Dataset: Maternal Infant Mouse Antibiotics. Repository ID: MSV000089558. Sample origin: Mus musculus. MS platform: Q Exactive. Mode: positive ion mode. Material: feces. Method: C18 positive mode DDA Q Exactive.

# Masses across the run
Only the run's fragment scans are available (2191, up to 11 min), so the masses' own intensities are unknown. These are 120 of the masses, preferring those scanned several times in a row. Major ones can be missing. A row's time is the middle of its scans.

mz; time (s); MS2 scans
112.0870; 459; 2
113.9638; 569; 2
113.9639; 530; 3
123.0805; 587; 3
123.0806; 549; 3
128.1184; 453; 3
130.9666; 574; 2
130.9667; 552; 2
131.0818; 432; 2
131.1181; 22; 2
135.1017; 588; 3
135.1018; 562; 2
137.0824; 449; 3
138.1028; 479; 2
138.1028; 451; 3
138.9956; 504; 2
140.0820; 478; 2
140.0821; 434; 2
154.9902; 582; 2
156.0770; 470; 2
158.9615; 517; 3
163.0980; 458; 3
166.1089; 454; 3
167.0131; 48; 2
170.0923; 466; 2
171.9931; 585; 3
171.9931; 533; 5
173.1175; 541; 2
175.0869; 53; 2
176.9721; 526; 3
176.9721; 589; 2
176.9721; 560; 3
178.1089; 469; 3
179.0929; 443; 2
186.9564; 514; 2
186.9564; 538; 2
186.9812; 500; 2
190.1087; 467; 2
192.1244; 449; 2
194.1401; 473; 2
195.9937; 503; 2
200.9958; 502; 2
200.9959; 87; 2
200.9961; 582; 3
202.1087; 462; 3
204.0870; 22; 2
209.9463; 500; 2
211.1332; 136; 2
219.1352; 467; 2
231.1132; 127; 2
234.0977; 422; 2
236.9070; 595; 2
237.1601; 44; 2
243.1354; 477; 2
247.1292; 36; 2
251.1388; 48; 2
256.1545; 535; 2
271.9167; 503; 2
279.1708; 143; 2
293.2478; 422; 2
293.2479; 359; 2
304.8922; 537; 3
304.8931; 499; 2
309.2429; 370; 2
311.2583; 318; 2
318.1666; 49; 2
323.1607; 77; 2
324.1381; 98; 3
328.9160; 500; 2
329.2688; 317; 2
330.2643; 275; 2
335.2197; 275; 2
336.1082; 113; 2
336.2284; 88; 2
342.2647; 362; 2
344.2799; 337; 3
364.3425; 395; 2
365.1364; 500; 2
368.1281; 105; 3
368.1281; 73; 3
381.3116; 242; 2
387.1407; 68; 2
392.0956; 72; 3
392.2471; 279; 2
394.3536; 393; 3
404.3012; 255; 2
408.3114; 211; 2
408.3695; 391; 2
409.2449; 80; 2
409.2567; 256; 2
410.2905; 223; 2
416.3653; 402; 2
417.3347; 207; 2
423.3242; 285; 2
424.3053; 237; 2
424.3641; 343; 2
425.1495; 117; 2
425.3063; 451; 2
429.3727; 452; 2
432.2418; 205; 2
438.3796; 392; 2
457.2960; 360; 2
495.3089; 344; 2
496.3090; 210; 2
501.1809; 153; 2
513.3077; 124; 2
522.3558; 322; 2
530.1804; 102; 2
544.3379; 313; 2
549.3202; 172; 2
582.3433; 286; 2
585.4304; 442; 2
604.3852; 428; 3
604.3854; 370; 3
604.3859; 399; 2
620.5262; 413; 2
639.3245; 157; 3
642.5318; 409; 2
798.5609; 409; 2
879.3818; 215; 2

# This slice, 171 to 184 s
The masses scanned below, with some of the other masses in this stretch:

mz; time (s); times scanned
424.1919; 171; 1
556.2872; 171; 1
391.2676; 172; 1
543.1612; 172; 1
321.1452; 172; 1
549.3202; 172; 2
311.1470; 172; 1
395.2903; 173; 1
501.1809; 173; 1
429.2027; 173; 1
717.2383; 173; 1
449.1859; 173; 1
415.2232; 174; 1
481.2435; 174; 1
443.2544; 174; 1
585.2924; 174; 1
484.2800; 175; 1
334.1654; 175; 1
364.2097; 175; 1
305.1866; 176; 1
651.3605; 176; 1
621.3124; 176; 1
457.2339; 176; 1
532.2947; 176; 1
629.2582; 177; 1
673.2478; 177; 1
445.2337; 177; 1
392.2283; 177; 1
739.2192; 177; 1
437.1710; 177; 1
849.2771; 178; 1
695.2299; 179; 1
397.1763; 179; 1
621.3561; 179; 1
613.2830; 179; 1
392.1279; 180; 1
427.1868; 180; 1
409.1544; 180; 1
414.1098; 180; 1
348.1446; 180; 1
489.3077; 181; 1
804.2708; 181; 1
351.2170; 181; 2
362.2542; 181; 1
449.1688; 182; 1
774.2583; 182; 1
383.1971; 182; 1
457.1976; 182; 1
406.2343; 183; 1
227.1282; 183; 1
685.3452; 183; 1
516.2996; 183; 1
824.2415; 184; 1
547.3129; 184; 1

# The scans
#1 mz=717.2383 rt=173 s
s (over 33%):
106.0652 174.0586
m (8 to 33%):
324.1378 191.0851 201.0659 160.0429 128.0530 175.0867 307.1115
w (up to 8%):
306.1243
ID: Tentatively CC1(C)SC(CN(C(=O)O)C(=O)C(NC(=O)C(NC(=O)C(N)c2ccccc2)C2NC(C(=O)O)C(C)(C)S2)c2ccccc2)NC1C(=O)O or a related isomer (C32H40N6O9S2, [M+H]+). Estimated probability 0.51.
Assigned peaks: 106.0652 C7H8N+; 128.0530 C6H10NS+; 160.0429 C6H10NO2S+; 174.0586 C7H12NO2S+; 175.0867 C10H11N2O+
Possible structures for C32H40N6O9S2 [M+H]+ (probability): CC1(C)SC(CN(C(=O)O)C(=O)C(NC(=O)C(NC(=O)C(N)c2ccccc2)C2NC(C(=O)O)C(C)(C)S2)c2ccccc2)NC1C(=O)O: 0.40; CC1(C)SC(C(NC(=O)C(NC(=O)C(NC(=O)C(N)c2ccccc2)C2NC(C(=O)O)C(C)(C)S2)c2ccccc2)C(=O)O)NC1C(=O)O: 0.16; not listed: 0.44

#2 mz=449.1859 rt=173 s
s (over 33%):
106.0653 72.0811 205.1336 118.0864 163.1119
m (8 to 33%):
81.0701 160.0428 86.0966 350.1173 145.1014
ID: Candidate ion formulas, none certain: C21H29N4O5S+, score 0.67; C29H25N2O3+, score 0.16. Top candidate: [M+H]+ of C21H28N4O5S. Assuming C21H29N4O5S+: assigned ions: 350.1173 C16H20N3O4S+, 205.1336 C12H17N2O+, 163.1119 C11H15O+, 160.0428 C6H10NO2S+, 145.1014 C11H13+, 118.0864 C5H12NO2+, 106.0653 C7H8N+, 86.0966 C5H12N+, 81.0701 C6H9+, 72.0811 C4H10N+.

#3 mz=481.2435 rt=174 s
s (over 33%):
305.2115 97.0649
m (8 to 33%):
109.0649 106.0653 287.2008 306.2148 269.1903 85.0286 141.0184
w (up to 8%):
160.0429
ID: C25H37O9+; most likely C25H36O9 as [M+H]+. No structure assigned. Estimated probability 0.94. Likely class: Steroids and steroid derivatives.
Assigned peaks: 85.0286 C4H5O2+; 97.0649 C6H9O+; 109.0649 C7H9O+; 141.0184 C6H5O4+; 269.1903 C19H25O+; 287.2008 C19H27O2+; 305.2115 C19H29O3+

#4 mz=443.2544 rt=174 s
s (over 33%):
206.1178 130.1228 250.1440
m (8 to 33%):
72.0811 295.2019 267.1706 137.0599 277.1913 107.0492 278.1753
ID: C25H35N2O5+; most likely C25H34N2O5 as [M+H]+. No structure assigned. Estimated probability 0.78.
Assigned peaks: 72.0811 C4H10N+; 107.0492 C7H7O+; 130.1228 C7H16NO+; 137.0599 C8H9O2+; 206.1178 C12H16NO2+; 250.1440 C14H20NO3+; 267.1706 C14H23N2O3+; 277.1913 C16H25N2O2+; 278.1753 C16H24NO3+; 295.2019 C16H27N2O3+
Possible structures for C25H34N2O5 [M+H]+ (probability): O=C(CCc1ccc(O)cc1)NCCCN(CCCCO)C(=O)CCc1ccc(O)cc1 (in silico): 0.18; not listed: 0.82

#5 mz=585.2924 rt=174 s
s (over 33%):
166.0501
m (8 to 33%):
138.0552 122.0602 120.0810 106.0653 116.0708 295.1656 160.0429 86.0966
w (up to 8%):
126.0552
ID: Ion formula probably C30H41N4O8+. Another ion of the same compound would help confirm this. Estimated probability 0.64.
Assigned peaks: 86.0966 C5H12N+; 106.0653 C7H8N+; 116.0708 C5H10NO2+; 120.0810 C8H10N+; 122.0602 C7H8NO+; 126.0552 C6H8NO2+; 138.0552 C7H8NO2+; 166.0501 C8H8NO3+; 295.1656 C15H23N2O4+

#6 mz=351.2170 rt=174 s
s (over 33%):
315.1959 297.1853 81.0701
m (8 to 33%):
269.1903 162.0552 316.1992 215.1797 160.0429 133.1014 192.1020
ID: C20H31O5+; most likely C20H30O5 as [M+H]+. No structure assigned. Estimated probability 0.92.
Assigned peaks: 81.0701 C6H9+; 133.1014 C10H13+; 215.1797 C16H23+; 269.1903 C19H25O+; 297.1853 C20H25O2+; 315.1959 C20H27O3+

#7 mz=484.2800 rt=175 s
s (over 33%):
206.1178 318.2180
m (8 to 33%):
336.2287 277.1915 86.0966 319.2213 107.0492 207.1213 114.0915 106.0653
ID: [M+H]+ of C27H37N3O5; best candidate, uncertain: CC(=O)NCCCCN(CCCNC(=O)CCc1ccc(O)cc1)C(=O)CCc1ccc(O)cc1. A better scan would help confirm this. Estimated probability 0.57.
Assigned peaks: 86.0966 C5H12N+; 106.0653 C7H8N+; 107.0492 C7H7O+; 114.0915 C6H12NO+; 206.1178 C12H16NO2+; 277.1915 C16H25N2O2+; 318.2180 C18H28N3O2+; 336.2287 C18H30N3O3+
Possible structures for C27H37N3O5 [M+H]+ (probability): CC(=O)NCCCCN(CCCNC(=O)CCc1ccc(O)cc1)C(=O)CCc1ccc(O)cc1: 0.57; not listed: 0.43

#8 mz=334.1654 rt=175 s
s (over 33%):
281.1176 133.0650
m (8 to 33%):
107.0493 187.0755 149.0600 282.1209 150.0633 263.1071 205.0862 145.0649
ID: C18H24NO5+; most likely C18H20O5 as [M+NH4]+. No structure assigned. Estimated probability 0.94.
Assigned peaks: 107.0493 C7H7O+; 133.0650 C9H9O+; 145.0649 C10H9O+; 149.0600 C9H9O2+; 187.0755 C12H11O2+; 205.0862 C12H13O3+; 263.1071 C18H15O2+; 281.1176 C18H17O3+

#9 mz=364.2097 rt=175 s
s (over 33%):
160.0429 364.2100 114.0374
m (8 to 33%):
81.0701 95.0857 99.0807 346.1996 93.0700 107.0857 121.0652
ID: Ion formula probably C18H31NNaO5+. A better scan would help confirm this. Estimated probability 0.77.
Assigned peaks: 81.0701 C6H9+; 93.0700 C7H9+; 95.0857 C7H11+; 99.0807 C6H11O+; 107.0857 C8H11+; 121.0652 C8H9O+; 346.1996 C18H29NNaO4+; 364.2100 precursor

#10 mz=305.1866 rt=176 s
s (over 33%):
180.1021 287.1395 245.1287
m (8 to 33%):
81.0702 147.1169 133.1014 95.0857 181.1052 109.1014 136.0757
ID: Ion formula probably C17H25N2O3+. The call may need more than this one scan. Estimated probability 0.68.
Assigned peaks: 81.0702 C6H9+; 95.0857 C7H11+; 109.1014 C8H13+; 133.1014 C10H13+; 136.0757 C8H10NO+; 147.1169 C11H15+; 180.1021 C10H14NO2+; 245.1287 C14H17N2O2+
Possible structures for C17H24N2O3 [M+H]+ (probability): CC(NC(Cc1ccccc1)C(=O)O)C(=O)NC1CCCC1 (in silico): 0.11; not listed: 0.89

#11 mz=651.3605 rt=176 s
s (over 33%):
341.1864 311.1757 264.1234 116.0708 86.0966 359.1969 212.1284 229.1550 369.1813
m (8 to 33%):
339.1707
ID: Ion formula probably C32H51N4O10+. Estimated probability 0.64.
Assigned peaks: 86.0966 C5H12N+; 116.0708 C5H10NO2+; 212.1284 C11H18NO3+; 229.1550 C11H21N2O3+; 264.1234 C14H18NO4+; 311.1757 C19H23N2O2+; 339.1707 C20H23N2O3+; 341.1864 C20H25N2O3+; 359.1969 C20H27N2O4+; 369.1813 C21H25N2O4+

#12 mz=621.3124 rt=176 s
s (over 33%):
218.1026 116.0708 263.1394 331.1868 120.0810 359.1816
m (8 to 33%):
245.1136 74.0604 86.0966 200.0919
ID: C30H45N4O10+; most likely C30H44N4O10 as [M+H]+. No structure assigned. Estimated probability 0.82.
Assigned peaks: 74.0604 C3H8NO+; 86.0966 C5H12N+; 116.0708 C5H10NO2+; 120.0810 C8H10N+; 200.0919 C9H14NO4+; 218.1026 C9H16NO5+; 245.1136 C10H17N2O5+; 263.1394 C14H19N2O3+; 331.1868 C15H27N2O6+; 359.1816 C16H27N2O7+

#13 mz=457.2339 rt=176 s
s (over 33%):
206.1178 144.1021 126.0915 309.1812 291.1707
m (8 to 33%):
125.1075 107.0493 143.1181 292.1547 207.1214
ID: Ion formula probably C25H33N2O6+. Estimated probability 0.50.
Assigned peaks: 107.0493 C7H7O+; 125.1075 C7H13N2+; 126.0915 C7H12NO+; 143.1181 C7H15N2O+; 144.1021 C7H14NO2+; 206.1178 C12H16NO2+; 291.1707 C16H23N2O3+; 292.1547 C16H22NO4+; 309.1812 C16H25N2O4+
Possible structures for C25H32N2O6 [M+H]+ (probability): O=C(O)CCCN(CCCNC(=O)CCc1ccc(O)cc1)C(=O)CCc1ccc(O)cc1 (in silico): 0.12; not listed: 0.88

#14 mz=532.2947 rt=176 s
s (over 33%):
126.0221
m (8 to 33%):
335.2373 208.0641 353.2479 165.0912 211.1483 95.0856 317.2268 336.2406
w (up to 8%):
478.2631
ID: C26H46NO8S+; most likely C26H45NO8S as [M+H]+. No structure assigned. Estimated probability 0.90. Likely class: Steroids and steroid derivatives.
Assigned peaks: 95.0856 C7H11+; 126.0221 C2H8NO3S+; 165.0912 C10H13O2+; 208.0641 C7H14NO4S+; 211.1483 C16H19+; 317.2268 C24H29+; 335.2373 C24H31O+; 353.2479 C24H33O2+; 478.2631 C26H40NO5S+
Possible structures for C26H45NO8S [M+H]+ (probability): CC(CCC(=O)NCCS(=O)(=O)O)C1CCC2(O)C3C(O)CC4CC(O)CC(O)C4(C)C3CCC12C: 0.04; CC(CCC(=O)NCCS(=O)(=O)O)C1CCC2C3C(O)C(O)C4CC(O)CCC4(C)C3CC(O)C12C (in silico): 0.03; CC(CCC(=O)NCCS(=O)(=O)O)C1C(O)CC2C3C(O)C(O)C4CC(O)CCC4(C)C3CCC21C (in silico): 0.03; not listed: 0.90

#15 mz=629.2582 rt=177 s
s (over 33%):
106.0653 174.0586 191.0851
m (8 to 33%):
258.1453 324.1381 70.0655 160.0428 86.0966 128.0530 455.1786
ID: Small ions: 106.0653 C7H8N+, 86.0966 C5H12N+, 70.0655 C4H8N+. Commonly read as 86.0966 (leucine or isoleucine immonium), 70.0655 (proline immonium), though other structures fit.

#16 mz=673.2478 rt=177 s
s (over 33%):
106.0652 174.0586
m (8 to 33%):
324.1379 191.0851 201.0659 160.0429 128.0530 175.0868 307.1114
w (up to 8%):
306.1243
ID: Tentatively CC1(C)SC(CNC(=O)C(NC(=O)C(NC(=O)C(N)c2ccccc2)C2NC(C(=O)O)C(C)(C)S2)c2ccccc2)NC1C(=O)O or a related isomer (C31H40N6O7S2, [M+H]+). Estimated probability 0.52. Likely class: Carboxylic acids and derivatives.
Assigned peaks: 106.0652 C7H8N+; 128.0530 C6H10NS+; 160.0429 C6H10NO2S+; 174.0586 C7H12NO2S+; 175.0868 C10H11N2O+
Possible structures for C31H40N6O7S2 [M+H]+ (probability): CC1(C)SC(CNC(=O)C(NC(=O)C(NC(=O)C(N)c2ccccc2)C2NC(C(=O)O)C(C)(C)S2)c2ccccc2)NC1C(=O)O: 0.41; not listed: 0.59

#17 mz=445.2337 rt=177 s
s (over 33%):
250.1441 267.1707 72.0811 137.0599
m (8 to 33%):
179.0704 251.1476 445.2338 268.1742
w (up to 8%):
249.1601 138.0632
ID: [M+H]+ of C24H32N2O6; best candidate, uncertain: JBIR-94, COc1cc(CCC(=O)NCCCCNC(=O)CCc2ccc(O)c(OC)c2)ccc1O. Estimated probability 0.70.
Assigned peaks: 72.0811 C4H10N+; 137.0599 C8H9O2+; 179.0704 C10H11O3+; 249.1601 C14H21N2O2+; 250.1441 C14H20NO3+; 267.1707 C14H23N2O3+; 445.2338 precursor
Possible structures for C24H32N2O6 [M+H]+ (probability): JBIR-94, COc1cc(CCC(=O)NCCCCNC(=O)CCc2ccc(O)c(OC)c2)ccc1O: 0.70; not listed: 0.30

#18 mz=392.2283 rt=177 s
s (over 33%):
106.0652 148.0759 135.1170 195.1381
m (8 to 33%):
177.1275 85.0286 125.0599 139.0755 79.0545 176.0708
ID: The ion is C18H34NO8+. Estimated probability 0.99.
Assigned peaks: 79.0545 C6H7+; 85.0286 C4H5O2+; 125.0599 C7H9O2+; 135.1170 C10H15+; 139.0755 C8H11O2+; 176.0708 C10H10NO2+; 177.1275 C12H17O+; 195.1381 C12H19O2+

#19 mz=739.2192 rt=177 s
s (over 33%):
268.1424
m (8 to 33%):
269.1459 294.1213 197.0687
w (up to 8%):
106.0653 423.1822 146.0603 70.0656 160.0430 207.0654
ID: Comes out with scan 1, and the two masses fit one molecule, C32H40N6O9S2, as [M+H]+ there and [M+Na]+ here. So this ion is probably C32H40N6NaO9S2+.
Assigned peaks: 70.0656 C4H8N+; 106.0653 C7H8N+; 146.0603 C9H8NO+; 160.0430 C6H10NO2S+; 197.0687 C10H10N2NaO+; 268.1424 C14H19N3NaO+

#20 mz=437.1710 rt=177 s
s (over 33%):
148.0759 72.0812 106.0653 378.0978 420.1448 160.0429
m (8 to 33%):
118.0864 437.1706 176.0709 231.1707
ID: Ion formula probably C24H25N2O6+. A better scan would help confirm this. Estimated probability 0.78.
Assigned peaks: 72.0812 C4H10N+; 106.0653 C7H8N+; 118.0864 C5H12NO2+; 148.0759 C9H10NO+; 176.0709 C10H10NO2+; 378.0978 C21H16NO6+; 420.1448 C24H22NO6+; 437.1706 precursor

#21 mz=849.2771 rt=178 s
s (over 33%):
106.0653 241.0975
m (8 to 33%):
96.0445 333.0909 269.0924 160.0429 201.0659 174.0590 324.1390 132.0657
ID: Small ions: 132.0657 C5H10NO3+, 106.0653 C7H8N+, 96.0445 C5H6NO+.

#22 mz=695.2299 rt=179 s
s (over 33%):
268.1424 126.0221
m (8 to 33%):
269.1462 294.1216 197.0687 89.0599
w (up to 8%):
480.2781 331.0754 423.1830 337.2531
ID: Appears at about the same time as scan 16, and together they fit one molecule, C31H40N6O7S2, as [M+H]+ there and [M+Na]+ here. Tentatively CC1(C)SC(CNC(=O)C(NC(=O)C(NC(=O)C(N)c2ccccc2)C2NC(C(=O)O)C(C)(C)S2)c2ccccc2)NC1C(=O)O or a related isomer (C31H40N6O7S2, [M+Na]+). Estimated probability 0.55. Likely class: Carboxylic acids and derivatives. Another ion of the same compound would help confirm this.
Assigned peaks: 126.0221 C2H8NO3S+; 197.0687 C10H10N2NaO+; 268.1424 C14H19N3NaO+

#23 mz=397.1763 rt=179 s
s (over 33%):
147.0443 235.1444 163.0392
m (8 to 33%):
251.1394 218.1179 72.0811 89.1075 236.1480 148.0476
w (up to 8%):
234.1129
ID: Likely O=C(C=Cc1ccc(O)cc1)NCCCCNC(=O)C=Cc1ccc(O)c(O)c1 (C22H24N2O5, [M+H]+). Estimated probability 0.75. Likely class: Cinnamic acids and derivatives.
Assigned peaks: 72.0811 C4H10N+; 89.1075 C4H13N2+; 147.0443 C9H7O2+ coumaroyl acylium; 163.0392 C9H7O3+ caffeoyl acylium; 218.1179 C13H16NO2+ (piece *CCCCNC(=O)C=Cc1ccc(O)cc1); 234.1129 C13H16NO3+ (piece *CCCCNC(=O)C=Cc1ccc(O)c(O)c1); 235.1444 C13H19N2O2+ (piece *NCCCCNC(=O)C=Cc1ccc(O)cc1); 251.1394 C13H19N2O3+ (piece *NCCCCNC(=O)C=Cc1ccc(O)c(O)c1)
Possible structures for C22H24N2O5 [M+H]+ (probability): O=C(C=Cc1ccc(O)cc1)NCCCCNC(=O)C=Cc1ccc(O)c(O)c1: 0.75; not listed: 0.25

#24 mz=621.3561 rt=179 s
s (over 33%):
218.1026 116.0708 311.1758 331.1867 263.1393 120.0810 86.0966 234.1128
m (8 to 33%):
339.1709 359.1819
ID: Small ions: 120.0810 C8H10N+, 116.0708 C5H10NO2+, 86.0966 C5H12N+. Commonly read as 120.0810 (phenylalanine immonium), 86.0966 (leucine or isoleucine immonium), though other structures fit.

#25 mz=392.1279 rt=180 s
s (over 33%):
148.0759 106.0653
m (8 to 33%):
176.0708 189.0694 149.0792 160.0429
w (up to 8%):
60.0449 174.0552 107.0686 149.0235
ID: Tentatively CC(=O)NC(C(=O)NC1C(=O)N2C1SC(C)(C)C2C(=O)O)c1ccccc1 or a related isomer (C18H21N3O5S, [M+H]+). Estimated probability 0.69. Likely class: Peptidomimetics.
Assigned peaks: 60.0449 C2H6NO+; 106.0653 C7H8N+; 148.0759 C9H10NO+; 149.0235 C8H5O3+; 160.0429 C6H10NO2S+; 174.0552 C10H8NO2+; 176.0708 C10H10NO2+

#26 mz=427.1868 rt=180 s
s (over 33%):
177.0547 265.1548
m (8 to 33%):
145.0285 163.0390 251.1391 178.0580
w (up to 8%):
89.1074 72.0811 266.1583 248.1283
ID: C23H27N2O6+; most likely C23H26N2O6 as [M+H]+. No structure assigned. Estimated probability 1.00. Likely class: Phenols.
Assigned peaks: 72.0811 C4H10N+; 89.1074 C4H13N2+; 145.0285 C9H5O2+; 163.0390 C9H7O3+; 177.0547 C10H9O3+; 248.1283 C14H18NO3+; 251.1391 C13H19N2O3+; 265.1548 C14H21N2O3+
Possible structures for C23H26N2O6 [M+H]+ (probability): COc1cc(C=CC(=O)NCCCCNC(=O)C=Cc2ccc(O)c(O)c2)ccc1O (in silico): 0.20; not listed: 0.80

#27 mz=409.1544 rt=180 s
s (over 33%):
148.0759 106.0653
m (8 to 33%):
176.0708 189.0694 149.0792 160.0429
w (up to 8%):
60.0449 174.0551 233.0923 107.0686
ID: Elutes with scan 25, and the two masses fit one molecule, C18H21N3O5S, as [M+H]+ there and [M+NH4]+ here. Likely CC(=O)NC(C(=O)NC1C(=O)N2C1SC(C)(C)C2C(=O)O)c1ccccc1 or a close isomer (C18H21N3O5S, [M+NH4]+). Estimated probability 0.71. Likely class: Peptidomimetics.
Assigned peaks: 60.0449 C2H6NO+; 106.0653 C7H8N+; 148.0759 C9H10NO+; 160.0429 C6H10NO2S+; 174.0551 C10H8NO2+; 176.0708 C10H10NO2+; 233.0923 C12H13N2O3+

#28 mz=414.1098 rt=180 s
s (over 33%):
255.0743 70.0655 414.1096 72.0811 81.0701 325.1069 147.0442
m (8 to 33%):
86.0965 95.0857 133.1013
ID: Comes out with scan 27, and the two masses fit one molecule, C18H21N3O5S, as [M+NH4]+ there and [M+Na]+ here. Tentatively CC(=O)NC(C(=O)NC1C(=O)N2C1SC(C)(C)C2C(=O)O)c1ccccc1 or a related isomer (C18H21N3O5S, [M+Na]+). Another ion of the same compound would help confirm this. Estimated probability 0.66.
Assigned peaks: 70.0655 C4H8N+; 72.0811 C4H10N+; 81.0701 C6H9+; 86.0965 C5H12N+; 95.0857 C7H11+; 133.1013 C10H13+; 147.0442 C9H7O2+; 255.0743 C12H12N2NaO3+; 414.1096 precursor

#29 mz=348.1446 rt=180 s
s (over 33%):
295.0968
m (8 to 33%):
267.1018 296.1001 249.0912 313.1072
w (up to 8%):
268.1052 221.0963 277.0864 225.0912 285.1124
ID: The ion is C18H22NO6+. Estimated probability 1.00.
Assigned peaks: 221.0963 C16H13O+; 249.0912 C17H13O2+; 267.1018 C17H15O3+; 295.0968 C18H15O4+; 313.1072 C18H17O5+

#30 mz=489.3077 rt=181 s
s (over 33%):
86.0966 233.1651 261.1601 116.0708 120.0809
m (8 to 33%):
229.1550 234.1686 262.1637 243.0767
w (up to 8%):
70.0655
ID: C26H41N4O5+; most likely C26H40N4O5 as [M+H]+. No structure assigned. Estimated probability 0.98.
Assigned peaks: 70.0655 C4H8N+; 86.0966 C5H12N+; 116.0708 C5H10NO2+; 120.0809 C8H10N+; 229.1550 C11H21N2O3+; 233.1651 C14H21N2O+; 243.0767 C13H11N2O3+; 261.1601 C15H21N2O2+
Possible structures for C26H40N4O5 [M+H]+ (probability): CCC(C)C(N)C(=O)NC(Cc1ccccc1)C(=O)NC(C(=O)N1CCCC1C(=O)O)C(C)CC (in silico): 0.09; CCC(C)C(N)C(=O)NC(Cc1ccccc1)C(=O)NC(CC(C)C)C(=O)N1CCCC1C(=O)O (in silico): 0.03; CCC(C)C(NC(=O)C(Cc1ccccc1)NC(=O)C(N)CC(C)C)C(=O)N1CCCC1C(=O)O (in silico): 0.03; not listed: 0.85

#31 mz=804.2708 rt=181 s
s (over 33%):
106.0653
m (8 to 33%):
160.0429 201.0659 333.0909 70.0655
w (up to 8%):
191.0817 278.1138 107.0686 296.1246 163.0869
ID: Small ions: 106.0653 C7H8N+, 70.0655 C4H8N+.

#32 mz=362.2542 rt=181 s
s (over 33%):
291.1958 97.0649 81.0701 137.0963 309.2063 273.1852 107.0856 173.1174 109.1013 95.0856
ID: C18H36NO6+; most likely C18H32O6 as [M+NH4]+. No structure assigned. Estimated probability 0.97.
Assigned peaks: 81.0701 C6H9+; 95.0856 C7H11+; 97.0649 C6H9O+; 107.0856 C8H11+; 109.1013 C8H13+; 137.0963 C9H13O+; 173.1174 C9H17O3+; 273.1852 C18H25O2+; 291.1958 C18H27O3+; 309.2063 C18H29O4+
Possible structures for C18H32O6 [M+NH4]+ (probability): delta14-10-PhytoF, CCC(O)C=CC1OC(C(O)CCCCCCCC(=O)O)CC1O: 0.13; delta14-9-PhytoF, CCC(O)C=CC(O)C1CC(O)C(CCCCCCCC(=O)O)O1: 0.09; delta10-13-PhytoF, CCC1OC(C(O)C=CC(O)CCCCCCCC(=O)O)CC1O: 0.04; FA 18:2+4O, CCC(O)C1CC(O)C(C=CC(O)CCCCCCCC(=O)O)O1: 0.04; not listed: 0.70

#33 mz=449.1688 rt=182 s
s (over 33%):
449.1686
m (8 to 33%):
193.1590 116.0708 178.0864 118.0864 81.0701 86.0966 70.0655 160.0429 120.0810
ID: Comes out with scan 26, and the two masses fit one molecule, C23H26N2O6, as [M+H]+ there and [M+Na]+ here. Going by this scan only: Small ions: 120.0810 C8H10N+, 118.0864 C5H12NO2+, 116.0708 C5H10NO2+, 86.0966 C5H12N+, 81.0701 C6H9+, 70.0655 C4H8N+. Commonly read as 120.0810 (phenylalanine immonium), 86.0966 (leucine or isoleucine immonium), 70.0655 (proline immonium), though other structures fit.

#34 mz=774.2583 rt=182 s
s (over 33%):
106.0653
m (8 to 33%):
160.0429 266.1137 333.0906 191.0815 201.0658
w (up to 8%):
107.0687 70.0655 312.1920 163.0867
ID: Ion formula probably C34H44N7O10S2+. Estimated probability 0.69.
Assigned peaks: 70.0655 C4H8N+; 106.0653 C7H8N+; 160.0429 C6H10NO2S+; 163.0867 C9H11N2O+; 191.0815 C10H11N2O2+; 266.1137 C12H16N3O4+; 312.1920 C15H26N3O4+
Possible structures for C34H43N7O10S2 [M+H]+ (probability): CC1(C)SC(C(NC(=O)C(N)c2ccccc2)C(=O)NC(C(=O)NC(C(=O)NCC(=O)O)C2NC(C(=O)O)C(C)(C)S2)c2ccccc2)NC1C(=O)O (in silico): 0.05; CC1(C)SC(C(NC(=O)C(N)c2ccccc2)C(=O)NC(C(=O)NC(C(=O)O)C2NC(C(=O)NCC(=O)O)C(C)(C)S2)c2ccccc2)NC1C(=O)O (in silico): 0.05; not listed: 0.90

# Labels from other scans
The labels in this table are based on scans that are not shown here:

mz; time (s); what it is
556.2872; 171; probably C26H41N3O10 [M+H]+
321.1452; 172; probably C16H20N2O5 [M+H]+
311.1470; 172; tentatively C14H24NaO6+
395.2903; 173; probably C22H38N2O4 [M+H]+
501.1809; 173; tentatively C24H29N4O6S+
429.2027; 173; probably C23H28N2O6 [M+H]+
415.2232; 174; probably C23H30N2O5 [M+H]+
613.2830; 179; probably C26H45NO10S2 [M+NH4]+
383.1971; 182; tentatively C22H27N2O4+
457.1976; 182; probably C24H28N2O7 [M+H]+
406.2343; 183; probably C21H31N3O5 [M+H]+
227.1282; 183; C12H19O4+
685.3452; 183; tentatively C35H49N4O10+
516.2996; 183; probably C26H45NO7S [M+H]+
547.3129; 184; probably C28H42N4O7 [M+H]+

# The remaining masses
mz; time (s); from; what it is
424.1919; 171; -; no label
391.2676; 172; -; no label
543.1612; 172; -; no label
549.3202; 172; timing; probably [M+NH4]+ of the molecule that gives 532.2947 (C26H45NO8S)
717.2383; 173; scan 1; tentatively CC1(C)SC(CN(C(=O)O)C(=O)C(NC(=O)C(NC(=O)C(N)c2ccccc2)C2NC(C(=O)O)C(C)(C)S2)c2ccccc2)NC1C(=O)O or an isomer, C32H40N6O9S2 [M+H]+
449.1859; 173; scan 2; no label
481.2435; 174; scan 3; probably C25H36O9 [M+H]+
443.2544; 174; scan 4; probably C25H34N2O5 [M+H]+
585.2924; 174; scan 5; tentatively C30H41N4O8+
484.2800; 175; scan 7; tentatively CC(=O)NCCCCN(CCCNC(=O)CCc1ccc(O)cc1)C(=O)CCc1ccc(O)cc1, C27H37N3O5 [M+H]+
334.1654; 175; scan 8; probably C18H20O5 [M+NH4]+
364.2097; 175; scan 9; tentatively C18H31NNaO5+
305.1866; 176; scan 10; tentatively C17H25N2O3+
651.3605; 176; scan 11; tentatively C32H51N4O10+
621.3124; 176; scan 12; probably C30H44N4O10 [M+H]+
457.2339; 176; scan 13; tentatively C25H33N2O6+
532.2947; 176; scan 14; probably C26H45NO8S [M+H]+
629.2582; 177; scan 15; no label
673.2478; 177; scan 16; tentatively CC1(C)SC(CNC(=O)C(NC(=O)C(NC(=O)C(N)c2ccccc2)C2NC(C(=O)O)C(C)(C)S2)c2ccccc2)NC1C(=O)O or an isomer, C31H40N6O7S2 [M+H]+
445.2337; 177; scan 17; tentatively JBIR-94, C24H32N2O6 [M+H]+
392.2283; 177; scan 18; C18H34NO8+
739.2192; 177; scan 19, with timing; probably [M+Na]+ of the molecule that gives 717.2383 (C32H40N6O9S2)
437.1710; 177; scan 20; tentatively C24H25N2O6+
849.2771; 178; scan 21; no label
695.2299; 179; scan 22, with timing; probably [M+Na]+ of the molecule that gives 673.2478 (C31H40N6O7S2)
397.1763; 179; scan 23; likely O=C(C=Cc1ccc(O)cc1)NCCCCNC(=O)C=Cc1ccc(O)c(O)c1, C22H24N2O5 [M+H]+
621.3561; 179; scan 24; no label
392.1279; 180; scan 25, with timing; probably [M+H]+ of the molecule that gives 409.1544 (C18H21N3O5S)
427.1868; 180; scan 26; probably C23H26N2O6 [M+H]+
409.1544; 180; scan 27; likely CC(=O)NC(C(=O)NC1C(=O)N2C1SC(C)(C)C2C(=O)O)c1ccccc1 or an isomer, C18H21N3O5S [M+NH4]+
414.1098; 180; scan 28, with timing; probably [M+Na]+ of the molecule that gives 409.1544 (C18H21N3O5S)
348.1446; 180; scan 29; C18H22NO6+
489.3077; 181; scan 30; probably C26H40N4O5 [M+H]+
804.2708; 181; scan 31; no label
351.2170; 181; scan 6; probably C20H30O5 [M+H]+
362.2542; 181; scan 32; probably C18H32O6 [M+NH4]+
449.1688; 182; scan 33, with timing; probably [M+Na]+ of the molecule that gives 427.1868 (C23H26N2O6)
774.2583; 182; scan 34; tentatively C34H44N7O10S2+
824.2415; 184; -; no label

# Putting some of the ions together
- At 173 s, 2 masses probably come from one molecule, tentatively CC1(C)SC(CN(C(=O)O)C(=O)C(NC(=O)C(NC(=O)C(N)c2ccccc2)C2NC(C(=O)O)C(C)(C)S2)c2ccccc2)NC1C(=O)O or an isomer (C32H40N6O9S2): 717.2383 [M+H]+ and 739.2192 [M+Na]+.
- At 176 s, 2 masses probably come from one molecule, C26H45NO8S: 532.2947 [M+H]+ and 549.3202 [M+NH4]+.
- At 177 s, 2 masses probably come from one molecule, tentatively CC1(C)SC(CNC(=O)C(NC(=O)C(NC(=O)C(N)c2ccccc2)C2NC(C(=O)O)C(C)(C)S2)c2ccccc2)NC1C(=O)O or an isomer (C31H40N6O7S2): 673.2478 [M+H]+ and 695.2299 [M+Na]+.
- At 180 s, 2 masses probably come from one molecule, C23H26N2O6: 427.1868 [M+H]+ and 449.1688 [M+Na]+.
- At 180 s, 3 masses probably come from one molecule, likely CC(=O)NC(C(=O)NC1C(=O)N2C1SC(C)(C)C2C(=O)O)c1ccccc1 or an isomer (C18H21N3O5S): 409.1544 [M+NH4]+, 392.1279 [M+H]+ and 414.1098 [M+Na]+.